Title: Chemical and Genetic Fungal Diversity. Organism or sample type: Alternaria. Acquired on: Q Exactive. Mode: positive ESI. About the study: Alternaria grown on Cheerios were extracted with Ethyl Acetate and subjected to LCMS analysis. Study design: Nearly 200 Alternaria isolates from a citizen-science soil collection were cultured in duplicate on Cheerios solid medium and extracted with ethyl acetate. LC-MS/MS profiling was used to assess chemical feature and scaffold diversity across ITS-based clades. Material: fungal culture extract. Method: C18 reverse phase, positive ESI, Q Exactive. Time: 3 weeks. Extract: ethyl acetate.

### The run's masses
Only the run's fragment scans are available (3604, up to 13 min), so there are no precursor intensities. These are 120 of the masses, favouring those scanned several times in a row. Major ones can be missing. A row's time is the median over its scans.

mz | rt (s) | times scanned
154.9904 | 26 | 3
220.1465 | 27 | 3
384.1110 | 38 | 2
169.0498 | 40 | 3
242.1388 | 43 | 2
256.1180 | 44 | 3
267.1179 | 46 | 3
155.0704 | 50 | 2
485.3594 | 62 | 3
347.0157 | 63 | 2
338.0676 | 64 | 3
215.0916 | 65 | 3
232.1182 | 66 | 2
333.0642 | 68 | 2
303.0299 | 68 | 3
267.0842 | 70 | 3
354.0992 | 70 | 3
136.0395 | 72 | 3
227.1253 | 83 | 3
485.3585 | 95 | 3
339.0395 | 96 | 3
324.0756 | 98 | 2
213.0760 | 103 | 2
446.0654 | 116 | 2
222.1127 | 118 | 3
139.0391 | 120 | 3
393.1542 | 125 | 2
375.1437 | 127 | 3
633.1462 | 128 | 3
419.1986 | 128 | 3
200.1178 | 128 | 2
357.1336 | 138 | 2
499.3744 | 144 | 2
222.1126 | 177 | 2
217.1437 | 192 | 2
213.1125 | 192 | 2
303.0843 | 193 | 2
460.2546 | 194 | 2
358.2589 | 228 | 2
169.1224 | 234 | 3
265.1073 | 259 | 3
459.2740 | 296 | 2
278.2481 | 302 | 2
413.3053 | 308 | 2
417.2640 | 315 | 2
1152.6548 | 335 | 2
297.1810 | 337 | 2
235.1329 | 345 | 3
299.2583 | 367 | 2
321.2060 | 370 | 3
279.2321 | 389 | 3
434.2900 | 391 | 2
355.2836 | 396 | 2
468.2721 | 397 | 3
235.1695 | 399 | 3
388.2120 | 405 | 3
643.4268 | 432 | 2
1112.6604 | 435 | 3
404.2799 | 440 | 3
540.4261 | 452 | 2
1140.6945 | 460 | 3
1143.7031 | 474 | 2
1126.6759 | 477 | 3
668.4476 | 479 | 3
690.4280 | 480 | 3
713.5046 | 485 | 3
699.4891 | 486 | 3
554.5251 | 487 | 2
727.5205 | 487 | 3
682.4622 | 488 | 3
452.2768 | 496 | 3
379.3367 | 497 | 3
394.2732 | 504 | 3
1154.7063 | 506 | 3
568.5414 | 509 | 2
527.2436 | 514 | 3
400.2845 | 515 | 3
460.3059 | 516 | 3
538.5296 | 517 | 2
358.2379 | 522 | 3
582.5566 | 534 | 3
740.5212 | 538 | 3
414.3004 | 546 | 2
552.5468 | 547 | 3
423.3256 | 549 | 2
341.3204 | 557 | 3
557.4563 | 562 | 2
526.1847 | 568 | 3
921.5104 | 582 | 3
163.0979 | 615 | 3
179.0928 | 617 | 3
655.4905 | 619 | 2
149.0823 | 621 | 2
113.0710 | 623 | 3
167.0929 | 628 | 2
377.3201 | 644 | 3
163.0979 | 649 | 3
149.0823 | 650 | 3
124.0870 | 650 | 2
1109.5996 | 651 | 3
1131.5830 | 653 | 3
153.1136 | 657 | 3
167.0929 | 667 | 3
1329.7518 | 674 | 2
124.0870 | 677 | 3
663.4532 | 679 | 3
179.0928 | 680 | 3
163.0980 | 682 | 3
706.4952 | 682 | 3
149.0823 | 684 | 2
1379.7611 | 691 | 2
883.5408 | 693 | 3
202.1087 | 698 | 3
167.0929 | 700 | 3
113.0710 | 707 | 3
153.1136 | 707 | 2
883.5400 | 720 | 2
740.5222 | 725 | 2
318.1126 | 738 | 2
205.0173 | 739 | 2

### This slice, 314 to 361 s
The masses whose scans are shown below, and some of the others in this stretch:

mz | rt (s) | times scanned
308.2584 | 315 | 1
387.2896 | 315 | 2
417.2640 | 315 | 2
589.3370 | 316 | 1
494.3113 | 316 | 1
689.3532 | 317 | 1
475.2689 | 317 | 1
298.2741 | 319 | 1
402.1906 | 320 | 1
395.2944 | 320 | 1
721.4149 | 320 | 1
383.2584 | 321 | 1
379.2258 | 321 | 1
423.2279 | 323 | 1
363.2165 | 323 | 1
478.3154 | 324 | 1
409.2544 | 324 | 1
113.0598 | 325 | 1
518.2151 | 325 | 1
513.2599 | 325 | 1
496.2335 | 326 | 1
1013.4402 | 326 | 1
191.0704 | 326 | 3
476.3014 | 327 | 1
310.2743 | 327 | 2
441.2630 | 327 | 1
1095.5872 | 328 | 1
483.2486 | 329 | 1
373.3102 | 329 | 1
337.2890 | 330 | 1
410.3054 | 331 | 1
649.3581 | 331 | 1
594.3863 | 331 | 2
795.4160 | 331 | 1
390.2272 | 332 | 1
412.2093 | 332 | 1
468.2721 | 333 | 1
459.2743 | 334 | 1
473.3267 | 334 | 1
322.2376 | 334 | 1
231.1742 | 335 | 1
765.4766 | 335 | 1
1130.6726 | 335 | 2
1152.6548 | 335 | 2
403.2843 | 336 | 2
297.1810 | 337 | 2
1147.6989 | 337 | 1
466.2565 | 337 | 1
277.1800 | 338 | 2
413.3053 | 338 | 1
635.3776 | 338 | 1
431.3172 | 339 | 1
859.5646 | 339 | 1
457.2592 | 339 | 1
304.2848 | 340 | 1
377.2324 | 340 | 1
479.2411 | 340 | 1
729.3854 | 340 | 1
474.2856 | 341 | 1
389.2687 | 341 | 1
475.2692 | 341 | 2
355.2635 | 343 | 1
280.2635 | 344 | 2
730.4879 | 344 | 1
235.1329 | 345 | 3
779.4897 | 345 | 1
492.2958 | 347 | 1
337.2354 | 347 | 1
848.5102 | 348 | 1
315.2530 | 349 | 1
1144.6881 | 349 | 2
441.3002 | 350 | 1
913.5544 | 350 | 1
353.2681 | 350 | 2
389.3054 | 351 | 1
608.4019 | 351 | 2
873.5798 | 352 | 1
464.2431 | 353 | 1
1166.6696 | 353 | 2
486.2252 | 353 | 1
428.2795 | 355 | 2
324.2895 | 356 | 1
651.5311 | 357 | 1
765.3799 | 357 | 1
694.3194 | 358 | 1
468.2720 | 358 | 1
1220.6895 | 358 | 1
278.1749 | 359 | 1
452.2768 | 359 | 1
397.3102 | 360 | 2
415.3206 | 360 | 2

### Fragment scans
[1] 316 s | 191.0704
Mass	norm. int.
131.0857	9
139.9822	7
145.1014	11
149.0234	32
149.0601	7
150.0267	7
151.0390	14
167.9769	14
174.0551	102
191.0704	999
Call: Ion formula C11H11O3+; adduct and structure open. This scan alone may not settle the call.

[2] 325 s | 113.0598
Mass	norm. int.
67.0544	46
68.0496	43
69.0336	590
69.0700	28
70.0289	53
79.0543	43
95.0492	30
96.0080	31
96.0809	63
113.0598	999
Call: [M+H-H2O]+ of C6H10O3; best candidate, uncertain: (Hydroxyethyl)methacrylate, C=C(C)C(=O)OCCO.
Structure candidates for C6H10O3 [M+H-H2O]+, most likely first:
- 0.67 (Hydroxyethyl)methacrylate, C=C(C)C(=O)OCCO
- 0.33 none of these
Annotated peaks:
- 113.0598: C6H9O2+ precursor
- 95.0492: C6H7O+
- 69.0700: C5H9+
- 69.0336: C4H5O+
- 67.0544: C5H7+

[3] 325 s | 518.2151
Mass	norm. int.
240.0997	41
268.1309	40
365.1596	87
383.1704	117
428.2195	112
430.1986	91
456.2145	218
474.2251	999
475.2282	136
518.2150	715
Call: Ion formula C28H33NNaO7+; adduct and structure open.
Annotated peaks:
- 518.2150: C28H33NNaO7+ precursor
- 474.2251: C27H33NNaO5+
- 456.2145: C27H31NNaO4+
- 430.1986: C25H29NNaO4+
- 428.2195: C26H31NNaO3+
- 383.1704: C20H26NNaO5+•
- 365.1596: C19H25O7+
- 240.0997: C13H15NNaO2+

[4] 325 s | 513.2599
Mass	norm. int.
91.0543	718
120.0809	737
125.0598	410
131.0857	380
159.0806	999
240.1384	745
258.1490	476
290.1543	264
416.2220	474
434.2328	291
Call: Formula C28H33NO7, ion [M+NH4]+. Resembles Cytochalasine (CC1CC=CC2C3OC3(C)C(C)C3C(Cc4ccccc4)NC(=O)C23OC(=O)OC=CC(C)(O)C1=O) but not peak for peak; possibly an isomer.
Annotated peaks:
- 434.2328: C27H32NO4+
- 416.2220: C27H30NO3+
- 290.1543: C20H20NO+
- 258.1490: C16H20NO2+
- 240.1384: C16H18NO+
- 159.0806: C11H11O+
- 131.0857: C10H11+
- 125.0598: C7H9O2+
- 120.0809: C8H10N+
- 91.0543: C7H7+

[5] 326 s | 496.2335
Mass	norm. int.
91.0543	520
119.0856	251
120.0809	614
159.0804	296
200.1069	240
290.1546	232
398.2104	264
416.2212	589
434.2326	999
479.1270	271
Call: Elutes with scan 4, and the two masses fit one molecule, C28H33NO7, as [M+NH4]+ there and [M+H]+ here. Level 3: C28H33NO7 | [M+H]+ | Cytochalasine or isomer | C1(=O)NC(Cc2ccccc2)C2C(C)C3(C)OC3C3C=CCC(C)C(=O)C(C)(O)C=COC(=O)OC132. Belongs to Cytochalasans.
Annotated peaks:
- 434.2326: C27H32NO4+
- 416.2212: C27H30NO3+
- 398.2104: C27H28NO2+
- 290.1546: C20H20NO+
- 200.1069: C13H14NO+
- 159.0804: C11H11O+
- 120.0809: C8H10N+
- 119.0856: C9H11+
- 91.0543: C7H7+

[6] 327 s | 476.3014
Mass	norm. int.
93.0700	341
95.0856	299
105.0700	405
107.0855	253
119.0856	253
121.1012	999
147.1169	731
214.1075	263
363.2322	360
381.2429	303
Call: Best ion formula, uncertain: C27H42NO6+.
Annotated peaks:
- 381.2429: C25H33O3+
- 363.2322: C25H31O2+
- 214.1075: C10H16NO4+
- 147.1169: C11H15+
- 119.0856: C9H11+
- 107.0855: C8H11+
- 105.0700: C8H9+
- 95.0856: C7H11+
- 93.0700: C7H9+

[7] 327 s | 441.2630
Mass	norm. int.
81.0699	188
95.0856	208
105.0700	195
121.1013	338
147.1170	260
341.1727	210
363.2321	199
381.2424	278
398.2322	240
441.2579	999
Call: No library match. Ranked ion formulas (unconfirmed): C27H37O5+, score 0.66. Under C27H37O5+: assigned ions: 381.2424 C25H33O3+, 363.2321 C25H31O2+, 147.1170 C11H15+, 105.0700 C8H9+, 95.0856 C7H11+, 81.0699 C6H9+. Neutral losses: C2H4O2 to 381.2424.

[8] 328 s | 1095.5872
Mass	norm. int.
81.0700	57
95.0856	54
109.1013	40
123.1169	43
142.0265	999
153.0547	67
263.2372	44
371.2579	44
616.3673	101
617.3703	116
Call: Best ion formula, uncertain: C52H93N2O18P2+. This ion alone may not settle the call.
Annotated peaks:
- 263.2372: C18H31O+
- 153.0547: C8H9O3+
- 142.0265: C2H9NO4P+
- 123.1169: C9H15+
- 109.1013: C8H13+
- 95.0856: C7H11+
- 81.0700: C6H9+

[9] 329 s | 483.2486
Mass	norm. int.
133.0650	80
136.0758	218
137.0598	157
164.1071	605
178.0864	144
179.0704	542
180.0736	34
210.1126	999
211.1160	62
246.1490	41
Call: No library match. Ranked ion formulas (unconfirmed): C27H35N2O6+, score 0.73. Under C27H35N2O6+: assigned product ions: 246.1490 C15H20NO2+, 210.1126 C11H16NO3+, 179.0704 C10H11O3+, 178.0864 C10H12NO2+, 164.1071 C10H14NO+, 137.0598 C8H9O2+, 136.0758 C8H10NO+, 133.0650 C9H9O+.

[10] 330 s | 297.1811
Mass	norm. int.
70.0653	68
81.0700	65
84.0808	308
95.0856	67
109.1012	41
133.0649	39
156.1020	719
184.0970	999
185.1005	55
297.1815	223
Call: Best ion formula, uncertain: C15H25N2O4+. The call may need more than this one scan.
Annotated peaks:
- 297.1815: C15H25N2O4+ precursor
- 184.0970: C9H14NO3+
- 156.1020: C8H14NO2+
- 109.1012: C8H13+
- 95.0856: C7H11+
- 84.0808: C5H10N+
- 81.0700: C6H9+
- 70.0653: C4H8N+

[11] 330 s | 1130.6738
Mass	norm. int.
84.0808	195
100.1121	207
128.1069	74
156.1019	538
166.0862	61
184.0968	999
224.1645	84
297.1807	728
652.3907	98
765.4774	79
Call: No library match. No confident formula. Small ions: 156.1019 C8H14NO2+, 128.1069 C7H14NO+, 100.1121 C6H14N+, 84.0808 C5H10N+.

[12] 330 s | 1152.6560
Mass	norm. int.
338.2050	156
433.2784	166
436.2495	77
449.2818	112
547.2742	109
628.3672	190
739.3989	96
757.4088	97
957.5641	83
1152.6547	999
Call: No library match. No confident formula.

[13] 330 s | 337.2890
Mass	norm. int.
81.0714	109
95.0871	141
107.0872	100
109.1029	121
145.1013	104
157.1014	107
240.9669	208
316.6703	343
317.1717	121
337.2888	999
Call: Best ion formula, uncertain: C25H37+. This scan alone may not settle the call.

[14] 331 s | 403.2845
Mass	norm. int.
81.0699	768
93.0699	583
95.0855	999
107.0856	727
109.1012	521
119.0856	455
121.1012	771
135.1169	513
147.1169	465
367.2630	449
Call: [M+H]+ of C25H38O4; best candidate, uncertain: terpestacin, CC1=CCC2(C)C(=O)C(O)=C(C(C)CO)C2CC=C(C)C(O)CCC(C)=CCC1.
Structure candidates for C25H38O4 [M+H]+, most likely first:
- 0.51 terpestacin, CC1=CCC2(C)C(=O)C(O)=C(C(C)CO)C2CC=C(C)C(O)CCC(C)=CCC1
- 0.49 none of these
Annotated peaks:
- 367.2630: C25H35O2+
- 147.1169: C11H15+
- 135.1169: C10H15+
- 119.0856: C9H11+
- 109.1012: C8H13+
- 107.0856: C8H11+
- 95.0855: C7H11+
- 93.0699: C7H9+
- 81.0699: C6H9+

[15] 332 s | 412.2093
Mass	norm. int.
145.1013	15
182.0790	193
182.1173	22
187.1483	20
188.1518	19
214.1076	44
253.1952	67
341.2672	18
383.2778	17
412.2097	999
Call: Likely formula C22H31NO5 ([M+Na]+, ion C22H31NNaO5+). This scan alone may not settle the call.
Annotated peaks:
- 412.2097: C22H31NNaO5+ precursor
- 253.1952: C19H25+
- 214.1076: C10H16NO4+
- 187.1483: C14H19+
- 182.1173: C10H16NO2+
- 182.0790: C7H13NNaO3+
- 145.1013: C11H13+

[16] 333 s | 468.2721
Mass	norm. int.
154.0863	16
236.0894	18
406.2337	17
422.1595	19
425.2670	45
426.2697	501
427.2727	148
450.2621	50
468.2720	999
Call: Ion formula C26H39NNaO5+; adduct and structure open. This ion alone may not settle the call.

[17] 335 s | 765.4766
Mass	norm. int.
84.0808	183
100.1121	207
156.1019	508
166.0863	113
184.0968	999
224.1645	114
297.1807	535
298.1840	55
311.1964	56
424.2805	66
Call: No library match. No confident formula. Small ions: 156.1019 C8H14NO2+, 100.1121 C6H14N+, 84.0808 C5H10N+.

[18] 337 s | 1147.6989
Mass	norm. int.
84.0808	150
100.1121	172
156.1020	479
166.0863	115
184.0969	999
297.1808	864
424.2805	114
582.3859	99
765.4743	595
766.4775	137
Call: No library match. No confident formula. Small ions: 156.1020 C8H14NO2+, 100.1121 C6H14N+, 84.0808 C5H10N+.

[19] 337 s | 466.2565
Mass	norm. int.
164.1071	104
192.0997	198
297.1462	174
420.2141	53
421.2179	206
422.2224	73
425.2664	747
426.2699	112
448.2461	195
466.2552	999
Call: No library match. No confident formula. Neutral losses: H2O to 448.2461. Small ions: 164.1071 C10H14NO+.

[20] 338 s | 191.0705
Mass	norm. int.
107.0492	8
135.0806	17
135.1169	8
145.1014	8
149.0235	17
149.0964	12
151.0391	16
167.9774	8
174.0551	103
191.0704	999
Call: Best ion formula, uncertain: C11H11O3+. Possibly formed in the source.

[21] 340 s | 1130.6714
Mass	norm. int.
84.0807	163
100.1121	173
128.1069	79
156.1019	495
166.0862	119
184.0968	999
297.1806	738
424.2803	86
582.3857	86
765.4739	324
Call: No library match. No confident formula. Small ions: 156.1019 C8H14NO2+, 128.1069 C7H14NO+, 100.1121 C6H14N+, 84.0807 C5H10N+.

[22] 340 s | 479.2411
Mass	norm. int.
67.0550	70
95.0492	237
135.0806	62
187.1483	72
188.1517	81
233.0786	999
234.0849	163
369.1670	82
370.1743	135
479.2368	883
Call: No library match. No confident formula. Small ions: 135.0806 C9H11O+, 95.0492 C6H7O+.

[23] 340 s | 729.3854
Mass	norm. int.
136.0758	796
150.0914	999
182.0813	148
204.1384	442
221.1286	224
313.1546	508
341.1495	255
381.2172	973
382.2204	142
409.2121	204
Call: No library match. No confident formula. Small ions: 150.0914 C9H12NO+, 136.0758 C8H10NO+.

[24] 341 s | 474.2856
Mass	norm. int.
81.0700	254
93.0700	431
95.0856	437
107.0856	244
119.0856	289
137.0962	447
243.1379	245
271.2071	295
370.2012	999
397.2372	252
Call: Best ion formula, uncertain: C27H40NO6+. This ion alone may not settle the call.
Annotated peaks:
- 397.2372: C25H33O4+
- 370.2012: C22H28NO4+
- 243.1379: C16H19O2+
- 137.0962: C9H13O+
- 119.0856: C9H11+
- 107.0856: C8H11+
- 95.0856: C7H11+
- 93.0700: C7H9+
- 81.0700: C6H9+

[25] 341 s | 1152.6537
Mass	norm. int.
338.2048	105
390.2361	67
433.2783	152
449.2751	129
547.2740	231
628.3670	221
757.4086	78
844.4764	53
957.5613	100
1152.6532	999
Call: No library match. No confident formula.

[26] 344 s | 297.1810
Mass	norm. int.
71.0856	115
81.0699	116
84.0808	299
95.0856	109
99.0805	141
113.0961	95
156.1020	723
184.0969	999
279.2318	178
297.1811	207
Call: Best ion formula, uncertain: C15H25N2O4+. The call may need more than this one scan.
Annotated peaks:
- 297.1811: C15H25N2O4+ precursor
- 184.0969: C9H14NO3+
- 156.1020: C8H14NO2+
- 113.0961: C7H13O+
- 99.0805: C6H11O+
- 95.0856: C7H11+
- 84.0808: C5H10N+
- 81.0699: C6H9+
- 71.0856: C5H11+

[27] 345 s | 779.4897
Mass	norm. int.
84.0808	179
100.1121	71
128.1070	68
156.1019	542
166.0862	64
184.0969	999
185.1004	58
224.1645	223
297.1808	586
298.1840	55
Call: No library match. No confident formula. Small ions: 156.1019 C8H14NO2+, 128.1070 C7H14NO+, 100.1121 C6H14N+, 84.0808 C5H10N+.

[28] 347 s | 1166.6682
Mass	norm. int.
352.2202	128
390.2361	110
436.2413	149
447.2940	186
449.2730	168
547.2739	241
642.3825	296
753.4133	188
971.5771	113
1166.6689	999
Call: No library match. No confident formula.

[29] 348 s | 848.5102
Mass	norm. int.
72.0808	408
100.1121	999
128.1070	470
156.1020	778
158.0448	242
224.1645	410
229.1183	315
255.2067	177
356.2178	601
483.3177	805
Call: Best ion formula, uncertain: C48H70N3O10+. This ion alone may not settle the call.
Annotated peaks:
- 483.3177: C23H47O10+
- 356.2178: C17H30N3O5+
- 255.2067: C14H27N2O2+
- 229.1183: C10H17N2O4+
- 224.1645: C13H22NO2+
- 158.0448: C6H8NO4+
- 156.1020: C8H14NO2+
- 128.1070: C7H14NO+
- 100.1121: C6H14N+
- 72.0808: C4H10N+

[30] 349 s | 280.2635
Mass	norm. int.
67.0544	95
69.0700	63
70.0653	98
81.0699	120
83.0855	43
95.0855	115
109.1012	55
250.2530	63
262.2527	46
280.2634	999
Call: Ion formula C18H34NO+; adduct and structure open.
Annotated peaks:
- 280.2634: C18H34NO+ precursor
- 262.2527: C18H32N+
- 250.2530: C17H32N+
- 109.1012: C8H13+
- 95.0855: C7H11+
- 83.0855: C6H11+
- 81.0699: C6H9+
- 70.0653: C4H8N+
- 69.0700: C5H9+
- 67.0544: C5H7+

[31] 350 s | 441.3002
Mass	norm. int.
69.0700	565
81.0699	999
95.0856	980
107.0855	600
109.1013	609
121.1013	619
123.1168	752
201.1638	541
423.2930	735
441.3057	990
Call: Ion formula C28H41O4+; adduct and structure open.
Annotated peaks:
- 201.1638: C15H21+
- 123.1168: C9H15+
- 109.1013: C8H13+
- 107.0855: C8H11+
- 95.0856: C7H11+
- 81.0699: C6H9+
- 69.0700: C5H9+

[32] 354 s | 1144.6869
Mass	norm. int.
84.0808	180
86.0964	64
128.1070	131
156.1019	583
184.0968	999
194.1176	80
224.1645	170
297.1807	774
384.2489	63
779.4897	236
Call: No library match. No confident formula. Small ions: 156.1019 C8H14NO2+, 128.1070 C7H14NO+, 86.0964 C5H12N+, 84.0808 C5H10N+.

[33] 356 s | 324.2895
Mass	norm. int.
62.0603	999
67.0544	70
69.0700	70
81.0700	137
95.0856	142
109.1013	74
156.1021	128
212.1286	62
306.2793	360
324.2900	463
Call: Fragments are those of a N-acylethanolamine. Mass fits NAE 18:2, C20H37NO2, as [M+H]+.
Annotated peaks:
- 324.2900: C20H38NO2+ precursor
- 306.2793: C20H36NO+
- 156.1021: C8H14NO2+
- 109.1013: C8H13+
- 95.0856: C7H11+
- 81.0700: C6H9+
- 69.0700: C5H9+
- 67.0544: C5H7+
- 62.0603: C2H8NO+

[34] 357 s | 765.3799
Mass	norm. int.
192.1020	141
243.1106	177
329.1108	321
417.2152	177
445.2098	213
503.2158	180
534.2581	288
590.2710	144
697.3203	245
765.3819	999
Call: Best ion formula, uncertain: C42H54N4NaO8+. This ion alone may not settle the call.
Annotated peaks:
- 765.3819: C42H54N4NaO8+ precursor
- 697.3203: C37H46N4NaO8+
- 243.1106: C12H16N2NaO2+
- 192.1020: C11H14NO2+

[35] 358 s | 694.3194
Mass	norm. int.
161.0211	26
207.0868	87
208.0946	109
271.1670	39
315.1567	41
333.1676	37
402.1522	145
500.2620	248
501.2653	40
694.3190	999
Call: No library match. Ranked ion formulas (unconfirmed): C36H49NNaO11+, score 0.22.

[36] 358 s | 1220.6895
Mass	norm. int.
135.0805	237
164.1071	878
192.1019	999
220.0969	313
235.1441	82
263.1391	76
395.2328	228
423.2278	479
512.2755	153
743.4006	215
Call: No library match. No confident formula. Small ions: 164.1071 C10H14NO+, 135.0805 C9H11O+.

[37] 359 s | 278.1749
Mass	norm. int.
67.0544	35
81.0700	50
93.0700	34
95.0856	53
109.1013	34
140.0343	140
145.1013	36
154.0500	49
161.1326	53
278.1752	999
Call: Likely formula C16H23NO3 ([M+H]+, ion C16H24NO3+).
Structure candidates for C16H23NO3 [M+H]+, most likely first:
- 0.18 Cordypyridone B, C=CC1(C)CC(C)CC(C)C1c1c(O)ccn(O)c1=O
- 0.08 CC1CC(C)C2c3c(ccn(O)c3=O)OC(C)C2(C)C1
- 0.04 Asperpyridone A, COn1ccc2c(c1=O)C1C(C)CC(C)CC1C(C)O2
- 0.04 Hypocrellutin A, CC1CC(C)C2c3c(ccn(O)c3=O)OC(C)(C1)C2C
- 0.03 Methyl pyridoxatin, C=CC1CC(C)CC(C)C1c1c(O)ccn(OC)c1=O
- 0.63 none of these
Annotated peaks:
- 278.1752: C16H24NO3+ precursor
- 161.1326: C12H17+
- 154.0500: C7H8NO3+
- 145.1013: C11H13+
- 140.0343: C6H6NO3+
- 109.1013: C8H13+
- 95.0856: C7H11+
- 93.0700: C7H9+
- 81.0700: C6H9+
- 67.0544: C5H7+

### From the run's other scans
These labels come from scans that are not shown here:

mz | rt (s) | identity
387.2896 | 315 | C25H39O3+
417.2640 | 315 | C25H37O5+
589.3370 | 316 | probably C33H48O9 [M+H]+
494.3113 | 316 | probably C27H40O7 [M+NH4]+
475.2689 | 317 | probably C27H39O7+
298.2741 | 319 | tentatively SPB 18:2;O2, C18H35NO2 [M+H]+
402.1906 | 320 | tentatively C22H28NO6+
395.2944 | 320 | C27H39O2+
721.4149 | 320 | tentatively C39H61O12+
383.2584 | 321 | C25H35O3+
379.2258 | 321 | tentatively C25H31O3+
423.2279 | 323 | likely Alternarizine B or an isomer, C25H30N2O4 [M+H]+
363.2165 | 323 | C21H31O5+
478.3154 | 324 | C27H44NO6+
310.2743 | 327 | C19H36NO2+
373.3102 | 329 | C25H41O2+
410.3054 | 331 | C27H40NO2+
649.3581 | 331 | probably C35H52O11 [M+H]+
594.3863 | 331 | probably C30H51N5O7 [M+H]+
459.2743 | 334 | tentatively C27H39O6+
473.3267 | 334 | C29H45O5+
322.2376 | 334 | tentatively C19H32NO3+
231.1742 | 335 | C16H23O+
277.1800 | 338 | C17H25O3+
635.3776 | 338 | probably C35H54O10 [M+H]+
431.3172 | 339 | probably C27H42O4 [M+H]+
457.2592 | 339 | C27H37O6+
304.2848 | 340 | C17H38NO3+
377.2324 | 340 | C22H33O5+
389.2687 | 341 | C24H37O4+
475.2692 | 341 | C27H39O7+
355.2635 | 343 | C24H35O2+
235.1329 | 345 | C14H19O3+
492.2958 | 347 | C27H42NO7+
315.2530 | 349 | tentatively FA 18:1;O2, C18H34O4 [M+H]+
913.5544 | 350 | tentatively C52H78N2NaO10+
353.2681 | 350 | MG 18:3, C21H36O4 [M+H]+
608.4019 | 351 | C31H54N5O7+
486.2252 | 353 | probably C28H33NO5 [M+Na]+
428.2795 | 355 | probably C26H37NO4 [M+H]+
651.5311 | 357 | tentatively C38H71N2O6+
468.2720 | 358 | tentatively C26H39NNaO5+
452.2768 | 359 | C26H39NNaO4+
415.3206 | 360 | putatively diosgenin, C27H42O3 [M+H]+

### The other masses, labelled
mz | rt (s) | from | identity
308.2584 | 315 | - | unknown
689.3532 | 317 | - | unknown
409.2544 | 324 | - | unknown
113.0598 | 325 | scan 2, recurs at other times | tentatively (Hydroxyethyl)methacrylate, C6H10O3 [M+H-H2O]+, usually a lab contaminant (perhaps background, or a peak's tail)
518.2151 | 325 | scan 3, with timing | probably [M+Na]+ of the molecule that gives 496.2335 (tentatively Cytochalasine or an isomer)
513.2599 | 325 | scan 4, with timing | probably [M+NH4]+ of the molecule that gives 496.2335 (tentatively Cytochalasine or an isomer)
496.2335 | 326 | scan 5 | tentatively Cytochalasine or an isomer, C28H33NO7 [M+H]+
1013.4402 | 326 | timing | probably [2M+Na]+ of the molecule that gives 496.2335 (tentatively Cytochalasine or an isomer)
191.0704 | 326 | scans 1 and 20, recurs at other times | probably C11H11O3+ (perhaps background, or a peak's tail)
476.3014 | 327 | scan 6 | tentatively C27H42NO6+
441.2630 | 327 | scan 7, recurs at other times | unknown (perhaps background, or a peak's tail)
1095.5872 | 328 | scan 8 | tentatively C52H93N2O18P2+
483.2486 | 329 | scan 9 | unknown
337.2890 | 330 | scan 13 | tentatively C25H37+
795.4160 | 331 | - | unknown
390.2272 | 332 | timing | probably [M+H]+ of the molecule that gives 412.2093 (C22H31NO5)
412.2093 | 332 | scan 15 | probably C22H31NO5 [M+Na]+
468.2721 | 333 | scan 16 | probably C26H39NNaO5+
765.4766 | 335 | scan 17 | unknown
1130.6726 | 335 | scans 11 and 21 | unknown
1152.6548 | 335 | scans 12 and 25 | unknown
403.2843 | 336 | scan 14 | tentatively terpestacin, C25H38O4 [M+H]+
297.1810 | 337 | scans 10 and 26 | tentatively C15H25N2O4+
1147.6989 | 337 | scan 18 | unknown
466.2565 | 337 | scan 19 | unknown
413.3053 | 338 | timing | probably [M+H-H2O]+ of the molecule that gives 431.3172 (C27H42O4)
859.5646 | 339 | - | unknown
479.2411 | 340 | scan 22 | unknown
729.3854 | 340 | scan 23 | unknown
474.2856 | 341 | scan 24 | tentatively C27H40NO6+
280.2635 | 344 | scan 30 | C18H34NO+
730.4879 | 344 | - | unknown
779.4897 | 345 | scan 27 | unknown
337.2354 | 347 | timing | probably [M+Na]+ of the molecule that gives 315.2530 (tentatively FA 18:1;O2)
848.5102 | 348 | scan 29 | tentatively C48H70N3O10+
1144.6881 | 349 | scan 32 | unknown
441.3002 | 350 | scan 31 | C28H41O4+
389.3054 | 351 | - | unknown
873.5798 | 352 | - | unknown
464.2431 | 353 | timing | probably [M+H]+ of the molecule that gives 486.2252 (C28H33NO5)
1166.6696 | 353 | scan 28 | unknown
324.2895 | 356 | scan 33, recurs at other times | NAE 18:2, C20H37NO2 [M+H]+ (perhaps background, or a peak's tail)
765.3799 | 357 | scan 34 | tentatively C42H54N4NaO8+
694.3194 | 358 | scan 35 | unknown
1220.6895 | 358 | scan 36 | unknown
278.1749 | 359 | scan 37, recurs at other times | probably C16H23NO3 [M+H]+ (perhaps background, or a peak's tail)
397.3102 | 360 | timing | probably [M+H-H2O]+ of the molecule that gives 415.3206 (putatively diosgenin)

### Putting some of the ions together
- At 326 s, 4 masses probably come from one molecule, tentatively Cytochalasine or an isomer (C28H33NO7): 496.2335 [M+H]+, 518.2151 [M+Na]+, 513.2599 [M+NH4]+ and 1013.4402 [2M+Na]+.
- At 332 s, 2 masses probably come from one molecule, C22H31NO5: 412.2093 [M+Na]+ and 390.2272 [M+H]+.
- At 339 s, 2 masses probably come from one molecule, C27H42O4: 431.3172 [M+H]+ and 413.3053 [M+H-H2O]+.
- At 349 s, 2 masses probably come from one molecule, tentatively FA 18:1;O2 (C18H34O4): 315.2530 [M+H]+ and 337.2354 [M+Na]+.
- At 353 s, 2 masses probably come from one molecule, C28H33NO5: 486.2252 [M+Na]+ and 464.2431 [M+H]+.
- At 360 s, 2 masses probably come from one molecule, putatively diosgenin (C27H42O3): 415.3206 [M+H]+ and 397.3102 [M+H-H2O]+.